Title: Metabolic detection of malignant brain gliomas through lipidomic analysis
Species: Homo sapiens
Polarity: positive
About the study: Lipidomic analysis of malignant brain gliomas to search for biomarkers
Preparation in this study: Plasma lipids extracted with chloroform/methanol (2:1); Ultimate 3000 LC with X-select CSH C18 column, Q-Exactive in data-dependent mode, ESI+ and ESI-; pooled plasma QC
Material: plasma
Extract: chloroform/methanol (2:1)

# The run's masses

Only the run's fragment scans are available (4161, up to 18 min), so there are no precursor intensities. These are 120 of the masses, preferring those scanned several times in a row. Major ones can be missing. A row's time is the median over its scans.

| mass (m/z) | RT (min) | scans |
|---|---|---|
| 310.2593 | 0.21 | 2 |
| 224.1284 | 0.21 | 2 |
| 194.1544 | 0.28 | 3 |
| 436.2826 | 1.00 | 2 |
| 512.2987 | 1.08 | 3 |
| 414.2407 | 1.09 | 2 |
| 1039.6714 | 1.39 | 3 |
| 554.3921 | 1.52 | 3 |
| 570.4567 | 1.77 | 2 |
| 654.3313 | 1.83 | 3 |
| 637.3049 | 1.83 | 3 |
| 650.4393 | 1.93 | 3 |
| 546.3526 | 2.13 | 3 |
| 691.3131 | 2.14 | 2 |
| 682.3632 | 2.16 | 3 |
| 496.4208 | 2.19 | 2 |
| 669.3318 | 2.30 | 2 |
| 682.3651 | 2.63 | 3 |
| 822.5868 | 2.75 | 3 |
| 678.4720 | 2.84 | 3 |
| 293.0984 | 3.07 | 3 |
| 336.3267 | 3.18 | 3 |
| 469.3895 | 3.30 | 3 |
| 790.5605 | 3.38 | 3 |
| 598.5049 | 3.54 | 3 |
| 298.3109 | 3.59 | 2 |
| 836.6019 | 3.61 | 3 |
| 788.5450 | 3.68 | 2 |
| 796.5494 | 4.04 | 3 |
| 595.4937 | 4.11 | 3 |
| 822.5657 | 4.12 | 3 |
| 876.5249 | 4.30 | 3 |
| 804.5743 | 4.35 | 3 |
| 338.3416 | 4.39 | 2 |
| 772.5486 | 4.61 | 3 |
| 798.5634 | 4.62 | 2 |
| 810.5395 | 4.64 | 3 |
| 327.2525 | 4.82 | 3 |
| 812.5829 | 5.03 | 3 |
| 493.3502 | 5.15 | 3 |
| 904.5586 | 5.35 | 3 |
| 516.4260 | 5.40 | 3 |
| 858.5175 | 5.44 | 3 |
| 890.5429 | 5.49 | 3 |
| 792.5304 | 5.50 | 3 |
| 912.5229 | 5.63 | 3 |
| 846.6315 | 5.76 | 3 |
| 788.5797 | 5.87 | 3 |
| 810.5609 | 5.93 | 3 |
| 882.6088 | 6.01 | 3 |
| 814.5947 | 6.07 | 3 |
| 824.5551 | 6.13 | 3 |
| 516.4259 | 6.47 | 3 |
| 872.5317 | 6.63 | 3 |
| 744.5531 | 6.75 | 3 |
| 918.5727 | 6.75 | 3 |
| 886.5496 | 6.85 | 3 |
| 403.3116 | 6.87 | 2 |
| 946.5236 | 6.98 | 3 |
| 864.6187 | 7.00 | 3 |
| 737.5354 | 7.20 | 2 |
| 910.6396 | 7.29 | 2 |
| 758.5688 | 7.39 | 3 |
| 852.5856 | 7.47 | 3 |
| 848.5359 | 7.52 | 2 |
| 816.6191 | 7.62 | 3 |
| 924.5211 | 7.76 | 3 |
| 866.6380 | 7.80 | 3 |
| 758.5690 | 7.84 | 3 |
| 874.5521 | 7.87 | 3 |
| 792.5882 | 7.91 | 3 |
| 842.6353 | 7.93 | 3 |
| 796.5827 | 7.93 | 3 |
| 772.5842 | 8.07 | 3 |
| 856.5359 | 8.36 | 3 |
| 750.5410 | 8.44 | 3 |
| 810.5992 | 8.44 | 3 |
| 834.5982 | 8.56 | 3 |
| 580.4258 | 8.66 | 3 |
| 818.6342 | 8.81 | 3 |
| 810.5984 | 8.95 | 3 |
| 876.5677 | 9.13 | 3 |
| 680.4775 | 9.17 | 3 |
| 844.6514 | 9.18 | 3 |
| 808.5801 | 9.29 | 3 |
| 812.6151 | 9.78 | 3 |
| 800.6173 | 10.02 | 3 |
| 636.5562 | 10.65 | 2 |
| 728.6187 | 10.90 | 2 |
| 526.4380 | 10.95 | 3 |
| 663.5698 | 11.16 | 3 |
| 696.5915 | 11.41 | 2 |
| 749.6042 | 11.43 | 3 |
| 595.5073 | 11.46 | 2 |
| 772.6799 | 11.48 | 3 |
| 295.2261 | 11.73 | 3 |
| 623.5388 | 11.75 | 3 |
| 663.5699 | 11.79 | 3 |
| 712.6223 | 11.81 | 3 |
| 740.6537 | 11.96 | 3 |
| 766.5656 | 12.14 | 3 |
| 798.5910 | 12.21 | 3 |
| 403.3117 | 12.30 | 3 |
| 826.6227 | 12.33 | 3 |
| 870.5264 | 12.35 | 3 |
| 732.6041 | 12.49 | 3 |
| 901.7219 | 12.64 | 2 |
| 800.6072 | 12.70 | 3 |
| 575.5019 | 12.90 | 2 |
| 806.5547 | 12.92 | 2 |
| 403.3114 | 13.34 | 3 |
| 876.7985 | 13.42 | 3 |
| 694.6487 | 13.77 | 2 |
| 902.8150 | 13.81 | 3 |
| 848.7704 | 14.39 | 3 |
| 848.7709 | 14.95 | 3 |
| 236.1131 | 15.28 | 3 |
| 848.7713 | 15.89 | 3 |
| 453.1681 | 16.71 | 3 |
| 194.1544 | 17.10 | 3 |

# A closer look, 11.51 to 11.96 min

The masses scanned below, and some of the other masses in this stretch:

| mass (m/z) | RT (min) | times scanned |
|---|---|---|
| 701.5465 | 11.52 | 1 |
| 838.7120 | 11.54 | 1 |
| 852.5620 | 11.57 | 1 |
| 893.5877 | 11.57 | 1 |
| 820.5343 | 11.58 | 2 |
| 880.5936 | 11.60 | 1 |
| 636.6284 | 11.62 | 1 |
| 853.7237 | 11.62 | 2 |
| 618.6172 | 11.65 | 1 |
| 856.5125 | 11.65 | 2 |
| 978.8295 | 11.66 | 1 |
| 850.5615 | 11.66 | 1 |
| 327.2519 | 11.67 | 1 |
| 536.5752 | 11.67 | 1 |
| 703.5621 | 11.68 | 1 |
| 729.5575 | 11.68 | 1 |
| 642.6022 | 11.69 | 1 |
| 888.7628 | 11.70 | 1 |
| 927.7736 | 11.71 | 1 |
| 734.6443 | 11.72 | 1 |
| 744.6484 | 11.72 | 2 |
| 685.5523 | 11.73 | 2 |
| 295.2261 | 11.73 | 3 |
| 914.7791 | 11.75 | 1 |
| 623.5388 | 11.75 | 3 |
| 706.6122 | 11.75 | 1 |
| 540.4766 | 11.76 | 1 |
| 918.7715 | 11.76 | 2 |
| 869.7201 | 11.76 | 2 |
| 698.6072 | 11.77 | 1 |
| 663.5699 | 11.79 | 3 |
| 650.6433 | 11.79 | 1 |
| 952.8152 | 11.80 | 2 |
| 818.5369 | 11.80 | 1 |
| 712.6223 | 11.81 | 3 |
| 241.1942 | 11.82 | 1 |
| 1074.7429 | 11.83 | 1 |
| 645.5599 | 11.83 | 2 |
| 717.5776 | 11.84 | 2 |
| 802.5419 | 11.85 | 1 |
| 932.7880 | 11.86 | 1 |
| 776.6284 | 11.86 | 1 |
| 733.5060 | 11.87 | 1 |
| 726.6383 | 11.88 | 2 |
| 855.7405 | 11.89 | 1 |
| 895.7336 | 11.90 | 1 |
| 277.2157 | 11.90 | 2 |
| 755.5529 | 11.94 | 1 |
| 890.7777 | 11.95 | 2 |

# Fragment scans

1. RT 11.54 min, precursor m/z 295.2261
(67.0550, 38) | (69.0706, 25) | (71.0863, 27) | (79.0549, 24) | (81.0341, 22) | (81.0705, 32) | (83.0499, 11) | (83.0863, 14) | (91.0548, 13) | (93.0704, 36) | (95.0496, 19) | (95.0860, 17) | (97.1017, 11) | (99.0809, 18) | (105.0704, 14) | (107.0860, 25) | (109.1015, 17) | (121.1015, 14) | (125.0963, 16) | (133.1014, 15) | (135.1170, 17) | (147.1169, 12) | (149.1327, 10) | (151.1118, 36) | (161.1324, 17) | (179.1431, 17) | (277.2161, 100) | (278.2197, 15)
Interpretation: Composition C18H31O3+; not identified further. Estimated probability 1.00. Likely class: Fatty Acyls.
Peak formulas, by exact mass:
  277.2161 = C18H29O2+ (loss of H2O)
  179.1431 = C12H19O+ (loss of C6H12O2)
  161.1324 = C12H17+ (loss of C6H14O3)
  151.1118 = C10H15O+ (loss of C8H16O2)
  149.1327 = C11H17+ (loss of C7H14O3)
  147.1169 = C11H15+ (loss of C7H16O3)
  135.1170 = C10H15+ (loss of C8H16O3)
  133.1014 = C10H13+ (loss of C8H18O3)
  125.0963 = C8H13O+ (loss of C10H18O2)
  121.1015 = C9H13+ (loss of C9H18O3)
  109.1015 = C8H13+ (loss of C10H18O3)
  107.0860 = C8H11+ (loss of C10H20O3)
  105.0704 = C8H9+ (loss of C10H22O3)
  99.0809 = C6H11O+ (loss of C12H20O2)
  97.1017 = C7H13+ (loss of C11H18O3)
  95.0860 = C7H11+
  95.0496 = C6H7O+
  93.0704 = C7H9+
  91.0548 = C7H7+
  83.0863 = C6H11+
  83.0499 = C5H7O+
  81.0705 = C6H9+
  81.0341 = C5H5O+
  79.0549 = C6H7+
  71.0863 = C5H11+
  69.0706 = C5H9+
  67.0550 = C5H7+

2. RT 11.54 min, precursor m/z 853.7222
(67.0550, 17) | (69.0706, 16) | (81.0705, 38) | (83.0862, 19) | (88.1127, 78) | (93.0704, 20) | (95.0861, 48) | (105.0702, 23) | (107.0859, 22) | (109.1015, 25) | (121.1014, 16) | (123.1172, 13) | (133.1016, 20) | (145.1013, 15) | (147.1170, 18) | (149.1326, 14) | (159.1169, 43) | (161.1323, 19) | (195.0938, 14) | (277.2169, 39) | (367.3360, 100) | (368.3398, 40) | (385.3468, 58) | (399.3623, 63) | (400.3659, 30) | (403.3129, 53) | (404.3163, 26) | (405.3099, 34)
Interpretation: Tentative composition C53H98NaO6+. This scan alone may not settle the call. Estimated probability 0.81.
Peak formulas, by exact mass:
  161.1323 = C12H17+
  159.1169 = C12H15+
  149.1326 = C11H17+
  147.1170 = C11H15+
  145.1013 = C11H13+
  133.1016 = C10H13+
  123.1172 = C9H15+
  121.1014 = C9H13+
  109.1015 = C8H13+
  107.0859 = C8H11+
  105.0702 = C8H9+
  95.0861 = C7H11+
  93.0704 = C7H9+
  83.0862 = C6H11+
  81.0705 = C6H9+
  69.0706 = C5H9+
  67.0550 = C5H7+

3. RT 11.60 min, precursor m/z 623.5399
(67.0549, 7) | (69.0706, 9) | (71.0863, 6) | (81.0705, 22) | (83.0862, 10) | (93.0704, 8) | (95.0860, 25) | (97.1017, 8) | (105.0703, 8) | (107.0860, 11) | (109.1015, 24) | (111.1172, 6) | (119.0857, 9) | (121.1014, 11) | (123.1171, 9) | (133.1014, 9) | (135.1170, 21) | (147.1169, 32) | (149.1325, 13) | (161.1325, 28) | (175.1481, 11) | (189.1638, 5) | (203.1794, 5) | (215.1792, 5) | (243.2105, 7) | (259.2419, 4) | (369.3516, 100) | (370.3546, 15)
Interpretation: A weak lead: CE 15:2;O, C42H70O3, [M+H]+. Estimated probability 0.53.
Peak formulas, by exact mass:
  369.3516 = C27H45+
  259.2419 = C19H31+
  243.2105 = C18H27+
  215.1792 = C16H23+
  203.1794 = C15H23+
  189.1638 = C14H21+
  175.1481 = C13H19+
  161.1325 = C12H17+
  149.1325 = C11H17+
  147.1169 = C11H15+
  135.1170 = C10H15+
  133.1014 = C10H13+
  123.1171 = C9H15+
  121.1014 = C9H13+
  119.0857 = C9H11+
  111.1172 = C8H15+
  109.1015 = C8H13+
  107.0860 = C8H11+
  105.0703 = C8H9+
  97.1017 = C7H13+
  95.0860 = C7H11+
  93.0704 = C7H9+
  83.0862 = C6H11+
  81.0705 = C6H9+
  71.0863 = C5H11+
  69.0706 = C5H9+
  67.0549 = C5H7+

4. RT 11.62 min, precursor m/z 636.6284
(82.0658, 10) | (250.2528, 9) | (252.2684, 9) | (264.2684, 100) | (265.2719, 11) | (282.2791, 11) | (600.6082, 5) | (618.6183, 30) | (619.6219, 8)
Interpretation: The fragments point to ceramide: Cer 18:1;O2/23:0, C41H81NO3, [M+H]+.
Peak formulas, by exact mass:
  618.6183 = C41H80NO2+ (loss of H2O)
  600.6082 = C41H78NO+ (loss of 2 H2O)
  282.2791 = C18H36NO+
  264.2684 = C18H34N+
  252.2684 = C17H34N+
  250.2528 = C17H32N+
  82.0658 = C5H8N+

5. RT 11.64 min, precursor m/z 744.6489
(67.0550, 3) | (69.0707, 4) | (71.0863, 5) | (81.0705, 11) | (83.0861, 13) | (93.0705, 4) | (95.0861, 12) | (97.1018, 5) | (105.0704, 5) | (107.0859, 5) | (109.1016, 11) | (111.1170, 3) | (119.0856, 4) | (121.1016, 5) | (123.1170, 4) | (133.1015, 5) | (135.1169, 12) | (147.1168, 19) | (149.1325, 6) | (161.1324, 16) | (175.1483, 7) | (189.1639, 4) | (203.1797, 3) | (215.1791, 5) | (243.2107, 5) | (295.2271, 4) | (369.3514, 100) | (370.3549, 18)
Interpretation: Likely formula C47H82O5 ([M+NH4]+, ion C47H86NO5+). Estimated probability 0.78.
Peak formulas, by exact mass:
  369.3514 = C27H45+
  243.2107 = C18H27+
  215.1791 = C16H23+
  175.1483 = C13H19+
  161.1324 = C12H17+
  149.1325 = C11H17+
  147.1168 = C11H15+
  135.1169 = C10H15+
  133.1015 = C10H13+
  123.1170 = C9H15+
  121.1016 = C9H13+
  109.1016 = C8H13+
  107.0859 = C8H11+
  105.0704 = C8H9+
  97.1018 = C7H13+
  95.0861 = C7H11+
  83.0861 = C6H11+
  81.0705 = C6H9+
  71.0863 = C5H11+
  69.0707 = C5H9+

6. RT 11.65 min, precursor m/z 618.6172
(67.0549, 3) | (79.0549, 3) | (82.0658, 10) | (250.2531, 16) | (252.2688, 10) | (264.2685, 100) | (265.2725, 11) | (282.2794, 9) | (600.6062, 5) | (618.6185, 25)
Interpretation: Elutes with scan 4, and the two masses fit one molecule, C41H81NO3, as [M+H]+ there and [M+H-H2O]+ here. The ion is then C41H80NO2+.
Peak formulas, by exact mass:
  618.6185 = C41H80NO2+ (precursor)
  600.6062 = C41H78NO+ (loss of H2O)
  282.2794 = C18H36NO+
  264.2685 = C18H34N+
  252.2688 = C17H34N+
  250.2531 = C17H32N+
  82.0658 = C5H8N+

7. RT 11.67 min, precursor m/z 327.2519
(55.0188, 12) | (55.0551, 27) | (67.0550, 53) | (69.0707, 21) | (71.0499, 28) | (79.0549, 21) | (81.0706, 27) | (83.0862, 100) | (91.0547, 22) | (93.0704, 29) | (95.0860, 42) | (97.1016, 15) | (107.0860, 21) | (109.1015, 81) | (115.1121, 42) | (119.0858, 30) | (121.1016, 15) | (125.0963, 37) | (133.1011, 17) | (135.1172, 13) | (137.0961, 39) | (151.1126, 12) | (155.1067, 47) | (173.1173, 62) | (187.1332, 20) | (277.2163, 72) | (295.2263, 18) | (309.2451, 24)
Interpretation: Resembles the [M+H-H2O]+ spectrum of FA 18:1;O methyl ester (m/z 295.2632); the precursor differs by +O2. That gives C19H35O4+. Treat the relationship as a lead only.
Peak formulas, by exact mass:
  295.2263 = C18H31O3+ (loss of CH4O)
  277.2163 = C18H29O2+
  155.1067 = C9H15O2+ (loss of C10H20O2)
  151.1126 = C10H15O+ (loss of C9H20O3)
  137.0961 = C9H13O+ (loss of C10H22O3)
  135.1172 = C10H15+ (loss of C9H20O4)
  133.1011 = C10H13+
  125.0963 = C8H13O+
  121.1016 = C9H13+
  119.0858 = C9H11+
  109.1015 = C8H13+
  107.0860 = C8H11+
  97.1016 = C7H13+
  95.0860 = C7H11+
  93.0704 = C7H9+
  91.0547 = C7H7+
  83.0862 = C6H11+
  81.0706 = C6H9+
  79.0549 = C6H7+
  69.0707 = C5H9+
  67.0550 = C5H7+
  55.0551 = C4H7+

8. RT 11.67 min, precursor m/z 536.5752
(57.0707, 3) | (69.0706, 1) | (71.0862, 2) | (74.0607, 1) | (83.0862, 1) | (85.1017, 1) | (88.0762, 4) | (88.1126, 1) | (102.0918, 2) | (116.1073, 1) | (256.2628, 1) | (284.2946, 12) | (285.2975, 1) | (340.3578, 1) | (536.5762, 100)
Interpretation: Likely formula C36H73NO ([M+H]+, ion C36H74NO+). Estimated probability 0.96. Likely class: Fatty Acyls.
Possible structures for C36H73NO [M+H]+ (probability):
  N-octadecyloctadecanamide, CCCCCCCCCCCCCCCCCCNC(=O)CCCCCCCCCCCCCCCCC (0.43)
  CCCCCCCCCCCCCCCCCCNC(=O)CCCCCCCCCCCCCCC(C)C (in silico) (0.06)
  something else (0.51)
Peak formulas, by exact mass:
  536.5762 = C36H74NO+ (precursor)
  340.3578 = C22H46NO+ (loss of C14H28)
  284.2946 = C18H38NO+
  256.2628 = C16H34NO+
  116.1073 = C6H14NO+
  102.0918 = C5H12NO+
  88.1126 = C5H14N+
  88.0762 = C4H10NO+
  85.1017 = C6H13+
  83.0862 = C6H11+
  74.0607 = C3H8NO+
  71.0862 = C5H11+
  69.0706 = C5H9+
  57.0707 = C4H9+

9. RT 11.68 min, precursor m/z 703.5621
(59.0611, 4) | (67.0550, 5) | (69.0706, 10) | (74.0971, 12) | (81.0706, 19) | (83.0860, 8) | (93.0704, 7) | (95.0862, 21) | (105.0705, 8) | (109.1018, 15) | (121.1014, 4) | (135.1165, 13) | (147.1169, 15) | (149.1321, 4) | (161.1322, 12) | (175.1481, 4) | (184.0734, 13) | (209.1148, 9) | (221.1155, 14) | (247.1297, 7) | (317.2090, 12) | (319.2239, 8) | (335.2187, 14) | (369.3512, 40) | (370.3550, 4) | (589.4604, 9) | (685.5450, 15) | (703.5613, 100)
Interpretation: Fragments with one fitting formula: 147.1169 C11H15+, 121.1014 C9H13+, 109.1018 C8H13+, 105.0705 C8H9+, 95.0862 C7H11+, 93.0704 C7H9+, 83.0860 C6H11+, 81.0706 C6H9+, 74.0971 C4H12N+, 69.0706 C5H9+, 67.0550 C5H7+, 59.0611 C2H7N2+. Candidate ion formulas, none certain: C42H75N2O6+ 0.17.

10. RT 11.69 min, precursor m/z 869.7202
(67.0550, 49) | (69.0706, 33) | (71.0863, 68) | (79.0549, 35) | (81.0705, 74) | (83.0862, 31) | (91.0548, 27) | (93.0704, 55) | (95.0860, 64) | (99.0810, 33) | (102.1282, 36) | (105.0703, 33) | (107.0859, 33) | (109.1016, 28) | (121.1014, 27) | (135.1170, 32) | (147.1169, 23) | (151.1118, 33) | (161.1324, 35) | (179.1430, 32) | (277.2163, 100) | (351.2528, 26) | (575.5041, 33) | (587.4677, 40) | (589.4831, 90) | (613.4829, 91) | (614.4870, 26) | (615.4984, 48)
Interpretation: Tentative composition C55H97O7+.
Peak formulas, by exact mass:
  615.4984 = C39H67O5+
  613.4829 = C39H65O5+
  589.4831 = C37H65O5+
  587.4677 = C37H63O5+
  575.5041 = C37H67O4+
  351.2528 = C21H35O4+
  277.2163 = C18H29O2+
  179.1430 = C12H19O+
  161.1324 = C12H17+
  151.1118 = C10H15O+
  147.1169 = C11H15+
  135.1170 = C10H15+
  121.1014 = C9H13+
  109.1016 = C8H13+
  107.0859 = C8H11+
  105.0703 = C8H9+
  99.0810 = C6H11O+
  95.0860 = C7H11+
  93.0704 = C7H9+
  91.0548 = C7H7+
  83.0862 = C6H11+
  81.0705 = C6H9+
  79.0549 = C6H7+
  71.0863 = C5H11+
  69.0706 = C5H9+
  67.0550 = C5H7+

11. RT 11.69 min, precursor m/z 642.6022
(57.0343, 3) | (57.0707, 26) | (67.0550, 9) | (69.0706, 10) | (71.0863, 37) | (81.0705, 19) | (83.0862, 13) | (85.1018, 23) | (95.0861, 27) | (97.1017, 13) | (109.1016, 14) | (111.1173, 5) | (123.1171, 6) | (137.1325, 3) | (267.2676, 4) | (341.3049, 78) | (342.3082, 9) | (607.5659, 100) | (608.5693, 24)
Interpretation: diacylglycerol; DG 18:0_18:0; C39H76O5; [M+NH4]+.
Peak formulas, by exact mass:
  607.5659 = C39H75O4+ (loss of H2O + NH3)
  341.3049 = C21H41O3+
  123.1171 = C9H15+
  111.1173 = C8H15+
  109.1016 = C8H13+
  97.1017 = C7H13+
  95.0861 = C7H11+
  85.1018 = C6H13+
  83.0862 = C6H11+
  81.0705 = C6H9+
  71.0863 = C5H11+
  69.0706 = C5H9+
  67.0550 = C5H7+
  57.0707 = C4H9+

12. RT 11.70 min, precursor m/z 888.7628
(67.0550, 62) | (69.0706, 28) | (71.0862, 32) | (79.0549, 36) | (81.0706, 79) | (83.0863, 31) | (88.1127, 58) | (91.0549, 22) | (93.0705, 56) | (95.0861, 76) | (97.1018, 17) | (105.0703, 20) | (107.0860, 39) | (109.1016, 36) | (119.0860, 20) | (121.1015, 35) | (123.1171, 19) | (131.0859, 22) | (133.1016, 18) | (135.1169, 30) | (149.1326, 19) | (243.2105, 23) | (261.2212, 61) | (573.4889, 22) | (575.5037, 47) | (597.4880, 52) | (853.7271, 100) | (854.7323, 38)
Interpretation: Composition C55H102NO7+; not identified further. Estimated probability 0.97.
Peak formulas, by exact mass:
  853.7271 = C55H97O6+ (loss of H2O + NH3)
  575.5037 = C37H67O4+
  573.4889 = C37H65O4+
  261.2212 = C18H29O+
  243.2105 = C18H27+
  149.1326 = C11H17+
  135.1169 = C10H15+
  133.1016 = C10H13+
  131.0859 = C10H11+
  123.1171 = C9H15+
  121.1015 = C9H13+
  119.0860 = C9H11+
  109.1016 = C8H13+
  107.0860 = C8H11+
  105.0703 = C8H9+
  97.1018 = C7H13+
  95.0861 = C7H11+
  93.0705 = C7H9+
  91.0549 = C7H7+
  83.0863 = C6H11+
  81.0706 = C6H9+
  79.0549 = C6H7+
  71.0862 = C5H11+
  69.0706 = C5H9+
  67.0550 = C5H7+

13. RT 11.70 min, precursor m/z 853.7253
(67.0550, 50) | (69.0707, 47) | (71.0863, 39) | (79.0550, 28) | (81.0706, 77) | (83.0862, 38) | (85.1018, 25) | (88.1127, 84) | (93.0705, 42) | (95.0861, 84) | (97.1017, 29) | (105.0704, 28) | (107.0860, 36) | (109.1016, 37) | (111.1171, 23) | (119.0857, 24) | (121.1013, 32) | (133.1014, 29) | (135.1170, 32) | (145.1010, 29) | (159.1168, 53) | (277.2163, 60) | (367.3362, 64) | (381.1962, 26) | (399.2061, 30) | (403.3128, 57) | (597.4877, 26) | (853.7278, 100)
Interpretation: Tentative composition C53H98NaO6+. This scan alone may not settle the call. Estimated probability 0.83.
Peak formulas, by exact mass:
  853.7278 = C53H98NaO6+ (precursor)
  597.4877 = C37H66NaO4+
  159.1168 = C12H15+
  145.1010 = C11H13+
  135.1170 = C10H15+
  133.1014 = C10H13+
  121.1013 = C9H13+
  119.0857 = C9H11+
  111.1171 = C8H15+
  109.1016 = C8H13+
  107.0860 = C8H11+
  105.0704 = C8H9+
  97.1017 = C7H13+
  95.0861 = C7H11+
  93.0705 = C7H9+
  85.1018 = C6H13+
  83.0862 = C6H11+
  81.0706 = C6H9+
  79.0550 = C6H7+
  71.0863 = C5H11+
  69.0707 = C5H9+
  67.0550 = C5H7+

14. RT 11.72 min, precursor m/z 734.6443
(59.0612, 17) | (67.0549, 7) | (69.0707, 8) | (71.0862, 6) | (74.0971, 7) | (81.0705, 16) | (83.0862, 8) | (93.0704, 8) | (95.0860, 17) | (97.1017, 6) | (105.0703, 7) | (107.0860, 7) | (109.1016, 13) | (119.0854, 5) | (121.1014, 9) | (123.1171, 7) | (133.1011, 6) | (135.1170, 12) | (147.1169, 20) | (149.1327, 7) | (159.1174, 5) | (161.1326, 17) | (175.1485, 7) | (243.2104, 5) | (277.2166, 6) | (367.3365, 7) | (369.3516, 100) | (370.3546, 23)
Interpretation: Likely formula C49H80O3 ([M+NH4]+, ion C49H84NO3+). Estimated probability 0.95. Likely class: Steroids and steroid derivatives.
Possible structures for C49H80O3 [M+NH4]+ (probability):
  CCCCCc1oc(C=CCCCCCCCCC(=O)OC2CCC3(C)C(=CCC4C3CCC3(C)C(C(C)CCCC(C)C)CCC43)C2)c(C)c1C (0.22)
  something else (0.78)
Peak formulas, by exact mass:
  369.3516 = C27H45+
  367.3365 = C27H43+
  277.2166 = C18H29O2+
  243.2104 = C18H27+
  175.1485 = C13H19+
  161.1326 = C12H17+
  159.1174 = C12H15+
  149.1327 = C11H17+
  147.1169 = C11H15+
  135.1170 = C10H15+
  133.1011 = C10H13+
  123.1171 = C9H15+
  121.1014 = C9H13+
  119.0854 = C9H11+
  109.1016 = C8H13+
  107.0860 = C8H11+
  105.0703 = C8H9+
  97.1017 = C7H13+
  95.0860 = C7H11+
  93.0704 = C7H9+
  83.0862 = C6H11+
  81.0705 = C6H9+
  71.0862 = C5H11+
  69.0707 = C5H9+
  67.0549 = C5H7+

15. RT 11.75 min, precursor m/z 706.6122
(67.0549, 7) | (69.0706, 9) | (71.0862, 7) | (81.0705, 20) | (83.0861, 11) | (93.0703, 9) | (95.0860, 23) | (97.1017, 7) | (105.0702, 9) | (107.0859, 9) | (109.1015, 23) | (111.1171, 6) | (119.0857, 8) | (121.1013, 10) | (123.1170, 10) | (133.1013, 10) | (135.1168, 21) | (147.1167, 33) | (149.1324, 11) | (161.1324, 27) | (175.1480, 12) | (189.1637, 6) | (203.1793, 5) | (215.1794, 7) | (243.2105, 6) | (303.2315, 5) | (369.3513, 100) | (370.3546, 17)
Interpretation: [M+NH4]+ of CE 20:4;O, C47H76O3. Estimated probability 0.93.
Peak formulas, by exact mass:
  369.3513 = C27H45+
  303.2315 = C20H31O2+
  243.2105 = C18H27+
  215.1794 = C16H23+
  203.1793 = C15H23+
  189.1637 = C14H21+
  175.1480 = C13H19+
  161.1324 = C12H17+
  149.1324 = C11H17+
  147.1167 = C11H15+
  135.1168 = C10H15+
  133.1013 = C10H13+
  123.1170 = C9H15+
  121.1013 = C9H13+
  119.0857 = C9H11+
  111.1171 = C8H15+
  109.1015 = C8H13+
  107.0859 = C8H11+
  105.0702 = C8H9+
  97.1017 = C7H13+
  95.0860 = C7H11+
  93.0703 = C7H9+
  83.0861 = C6H11+
  81.0705 = C6H9+
  71.0862 = C5H11+
  69.0706 = C5H9+
  67.0549 = C5H7+

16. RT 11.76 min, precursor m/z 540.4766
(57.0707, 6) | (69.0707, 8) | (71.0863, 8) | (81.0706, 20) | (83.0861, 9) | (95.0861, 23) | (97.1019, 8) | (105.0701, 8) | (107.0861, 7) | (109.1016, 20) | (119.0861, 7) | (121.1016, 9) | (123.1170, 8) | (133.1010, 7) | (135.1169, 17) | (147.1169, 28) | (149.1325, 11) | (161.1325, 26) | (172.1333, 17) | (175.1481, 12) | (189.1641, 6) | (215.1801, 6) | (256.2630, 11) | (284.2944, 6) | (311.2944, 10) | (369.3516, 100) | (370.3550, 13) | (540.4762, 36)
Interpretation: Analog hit: a known compound | CC(C)CCCC(C)C1CCC2C3CC=C4CC(NC5(C(=O)O)CCCC5)CCC4(C)C3CCC12C | [M+H]+ | delta +42.0470 | +C3H6. Ion C36H62NO2+, neutral C36H61NO2. The scaffold is a hypothesis.
Peak formulas, by exact mass:
  540.4762 = C36H62NO2+ (precursor)
  369.3516 = C27H45+ (loss of C9H17NO2)
  215.1801 = C16H23+
  189.1641 = C14H21+
  175.1481 = C13H19+
  172.1333 = C9H18NO2+
  161.1325 = C12H17+
  149.1325 = C11H17+
  147.1169 = C11H15+
  135.1169 = C10H15+
  133.1010 = C10H13+
  123.1170 = C9H15+
  121.1016 = C9H13+
  119.0861 = C9H11+
  109.1016 = C8H13+
  107.0861 = C8H11+
  105.0701 = C8H9+
  97.1019 = C7H13+
  95.0861 = C7H11+
  83.0861 = C6H11+
  81.0706 = C6H9+
  69.0707 = C5H9+

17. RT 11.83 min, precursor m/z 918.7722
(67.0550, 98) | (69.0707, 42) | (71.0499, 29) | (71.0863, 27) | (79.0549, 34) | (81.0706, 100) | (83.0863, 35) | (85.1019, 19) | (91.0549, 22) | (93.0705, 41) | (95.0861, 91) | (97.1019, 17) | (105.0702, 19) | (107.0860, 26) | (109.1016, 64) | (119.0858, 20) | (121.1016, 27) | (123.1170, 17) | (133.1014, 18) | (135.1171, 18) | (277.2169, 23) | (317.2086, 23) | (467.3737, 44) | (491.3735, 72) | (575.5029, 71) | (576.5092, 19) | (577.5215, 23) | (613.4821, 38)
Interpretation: Tentative composition C56H104NO8+.
Peak formulas, by exact mass:
  577.5215 = C37H69O4+
  575.5029 = C37H67O4+
  491.3735 = C30H51O5+
  467.3737 = C28H51O5+
  277.2169 = C18H29O2+
  135.1171 = C10H15+
  133.1014 = C10H13+
  123.1170 = C9H15+
  121.1016 = C9H13+
  119.0858 = C9H11+
  109.1016 = C8H13+
  107.0860 = C8H11+
  105.0702 = C8H9+
  97.1019 = C7H13+
  95.0861 = C7H11+
  93.0705 = C7H9+
  91.0549 = C7H7+
  85.1019 = C6H13+
  83.0863 = C6H11+
  81.0706 = C6H9+
  79.0549 = C6H7+
  71.0863 = C5H11+
  71.0499 = C4H7O+
  69.0707 = C5H9+
  67.0550 = C5H7+

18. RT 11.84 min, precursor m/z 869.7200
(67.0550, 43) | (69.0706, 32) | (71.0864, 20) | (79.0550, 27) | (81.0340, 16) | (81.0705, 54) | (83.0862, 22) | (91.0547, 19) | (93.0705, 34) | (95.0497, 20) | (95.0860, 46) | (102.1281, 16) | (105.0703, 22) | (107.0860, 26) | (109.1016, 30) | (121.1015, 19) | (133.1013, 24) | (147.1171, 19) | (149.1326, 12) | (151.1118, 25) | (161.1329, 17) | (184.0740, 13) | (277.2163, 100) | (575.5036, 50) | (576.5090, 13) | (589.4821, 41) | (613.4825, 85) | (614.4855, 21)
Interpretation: Tentative composition C53H98NaO7+.
Peak formulas, by exact mass:
  613.4825 = C37H66NaO5+
  161.1329 = C12H17+
  151.1118 = C10H15O+
  149.1326 = C11H17+
  147.1171 = C11H15+
  133.1013 = C10H13+
  121.1015 = C9H13+
  109.1016 = C8H13+
  107.0860 = C8H11+
  105.0703 = C8H9+
  95.0860 = C7H11+
  95.0497 = C6H7O+
  93.0705 = C7H9+
  91.0547 = C7H7+
  83.0862 = C6H11+
  81.0705 = C6H9+
  81.0340 = C5H5O+
  79.0550 = C6H7+
  71.0864 = C5H11+
  69.0706 = C5H9+
  67.0550 = C5H7+

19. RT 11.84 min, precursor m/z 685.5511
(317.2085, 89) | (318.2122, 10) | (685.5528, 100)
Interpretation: Likely formula C45H74O3 ([M+Na]+, ion C45H74NaO3+). Estimated probability 0.82. Likely class: Steroids and steroid derivatives.
Peak formulas, by exact mass:
  685.5528 = C45H74NaO3+ (precursor)
  317.2085 = C18H30NaO3+

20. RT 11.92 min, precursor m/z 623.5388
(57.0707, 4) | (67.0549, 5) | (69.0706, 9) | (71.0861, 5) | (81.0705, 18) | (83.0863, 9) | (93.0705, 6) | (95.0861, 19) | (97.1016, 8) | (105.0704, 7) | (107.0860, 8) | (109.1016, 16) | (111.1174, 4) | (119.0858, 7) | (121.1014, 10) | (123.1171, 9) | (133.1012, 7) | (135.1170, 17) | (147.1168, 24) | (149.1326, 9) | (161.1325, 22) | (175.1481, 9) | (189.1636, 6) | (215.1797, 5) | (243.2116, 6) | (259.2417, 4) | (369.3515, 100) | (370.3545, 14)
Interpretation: A weak lead: CE 15:2;O, C42H70O3, [M+H]+. Estimated probability 0.53.
Peak formulas, by exact mass:
  369.3515 = C27H45+
  259.2417 = C19H31+
  243.2116 = C18H27+
  215.1797 = C16H23+
  189.1636 = C14H21+
  175.1481 = C13H19+
  161.1325 = C12H17+
  149.1326 = C11H17+
  147.1168 = C11H15+
  135.1170 = C10H15+
  133.1012 = C10H13+
  123.1171 = C9H15+
  121.1014 = C9H13+
  119.0858 = C9H11+
  109.1016 = C8H13+
  107.0860 = C8H11+
  105.0704 = C8H9+
  97.1016 = C7H13+
  95.0861 = C7H11+
  93.0705 = C7H9+
  83.0863 = C6H11+
  81.0705 = C6H9+
  71.0861 = C5H11+
  69.0706 = C5H9+
  67.0549 = C5H7+

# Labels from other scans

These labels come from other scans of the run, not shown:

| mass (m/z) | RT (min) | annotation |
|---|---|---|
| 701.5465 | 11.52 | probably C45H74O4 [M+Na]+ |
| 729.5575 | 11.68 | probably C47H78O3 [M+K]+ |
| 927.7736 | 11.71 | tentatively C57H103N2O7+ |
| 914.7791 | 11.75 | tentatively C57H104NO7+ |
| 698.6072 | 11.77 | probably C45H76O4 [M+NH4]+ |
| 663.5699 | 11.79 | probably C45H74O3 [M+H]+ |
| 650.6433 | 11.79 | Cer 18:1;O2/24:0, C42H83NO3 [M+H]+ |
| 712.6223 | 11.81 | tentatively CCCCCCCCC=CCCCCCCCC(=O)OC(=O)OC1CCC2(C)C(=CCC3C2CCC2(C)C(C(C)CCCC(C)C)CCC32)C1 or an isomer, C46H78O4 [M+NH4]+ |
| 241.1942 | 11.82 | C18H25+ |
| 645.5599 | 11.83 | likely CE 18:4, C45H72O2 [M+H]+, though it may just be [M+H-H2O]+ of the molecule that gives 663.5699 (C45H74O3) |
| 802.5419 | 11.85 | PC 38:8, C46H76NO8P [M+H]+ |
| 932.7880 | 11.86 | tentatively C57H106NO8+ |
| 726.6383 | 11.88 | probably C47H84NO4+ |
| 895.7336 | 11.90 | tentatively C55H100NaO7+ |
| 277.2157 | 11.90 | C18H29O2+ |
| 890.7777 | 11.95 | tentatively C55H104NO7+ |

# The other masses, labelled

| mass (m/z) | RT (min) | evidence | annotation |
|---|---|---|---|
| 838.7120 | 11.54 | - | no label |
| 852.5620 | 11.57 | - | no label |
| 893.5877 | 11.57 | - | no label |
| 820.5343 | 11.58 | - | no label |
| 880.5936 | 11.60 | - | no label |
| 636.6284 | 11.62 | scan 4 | Cer 18:1;O2/23:0, C41H81NO3 [M+H]+ |
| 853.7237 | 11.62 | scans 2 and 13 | tentatively C53H98NaO6+ |
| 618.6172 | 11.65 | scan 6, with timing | probably [M+H-H2O]+ of the molecule that gives 636.6284 (Cer 18:1;O2/23:0) |
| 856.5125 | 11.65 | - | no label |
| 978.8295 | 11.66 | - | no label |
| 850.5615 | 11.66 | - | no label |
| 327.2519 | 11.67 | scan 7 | C19H35O4+ |
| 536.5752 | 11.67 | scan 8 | probably C36H73NO [M+H]+ |
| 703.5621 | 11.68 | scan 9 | no label |
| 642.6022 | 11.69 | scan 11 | DG 18:0_18:0, C39H76O5 [M+NH4]+ |
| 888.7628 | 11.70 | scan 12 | C55H102NO7+ |
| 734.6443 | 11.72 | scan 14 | probably C49H80O3 [M+NH4]+ |
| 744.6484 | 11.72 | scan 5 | probably C47H82O5 [M+NH4]+ |
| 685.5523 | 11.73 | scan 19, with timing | probably [M+Na]+ of the molecule that gives 663.5699 (C45H74O3) |
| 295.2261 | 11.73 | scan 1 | C18H31O3+ |
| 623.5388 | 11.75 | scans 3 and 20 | tentatively CE 15:2;O, C42H70O3 [M+H]+ |
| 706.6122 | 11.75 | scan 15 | CE 20:4;O, C47H76O3 [M+NH4]+ |
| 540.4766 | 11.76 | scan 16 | probably C36H61NO2 [M+H]+ |
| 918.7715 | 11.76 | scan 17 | tentatively C56H104NO8+ |
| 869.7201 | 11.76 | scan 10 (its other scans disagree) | tentatively C55H97O7+ |
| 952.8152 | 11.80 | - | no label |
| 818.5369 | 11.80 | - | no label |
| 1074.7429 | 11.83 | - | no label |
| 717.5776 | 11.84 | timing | probably [M+Na]+ of the molecule that gives 712.6223 (C46H78O4) |
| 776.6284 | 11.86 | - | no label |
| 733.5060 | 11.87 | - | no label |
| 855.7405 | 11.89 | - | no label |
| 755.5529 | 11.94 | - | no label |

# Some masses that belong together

- At 11.62 min, 2 masses probably come from one molecule, Cer 18:1;O2/23:0 (C41H81NO3): 636.6284 [M+H]+ and 618.6172 [M+H-H2O]+.
- At 11.79 min, 2 masses probably come from one molecule, C45H74O3: 663.5699 [M+H]+ and 685.5523 [M+Na]+.
- At 11.81 min, 2 masses probably come from one molecule, tentatively CCCCCCCCC=CCCCCCCCC(=O)OC(=O)OC1CCC2(C)C(=CCC3C2CCC2(C)C(C(C)CCCC(C)C)CCC32)C1 or an isomer (C46H78O4): 712.6223 [M+NH4]+ and 717.5776 [M+Na]+.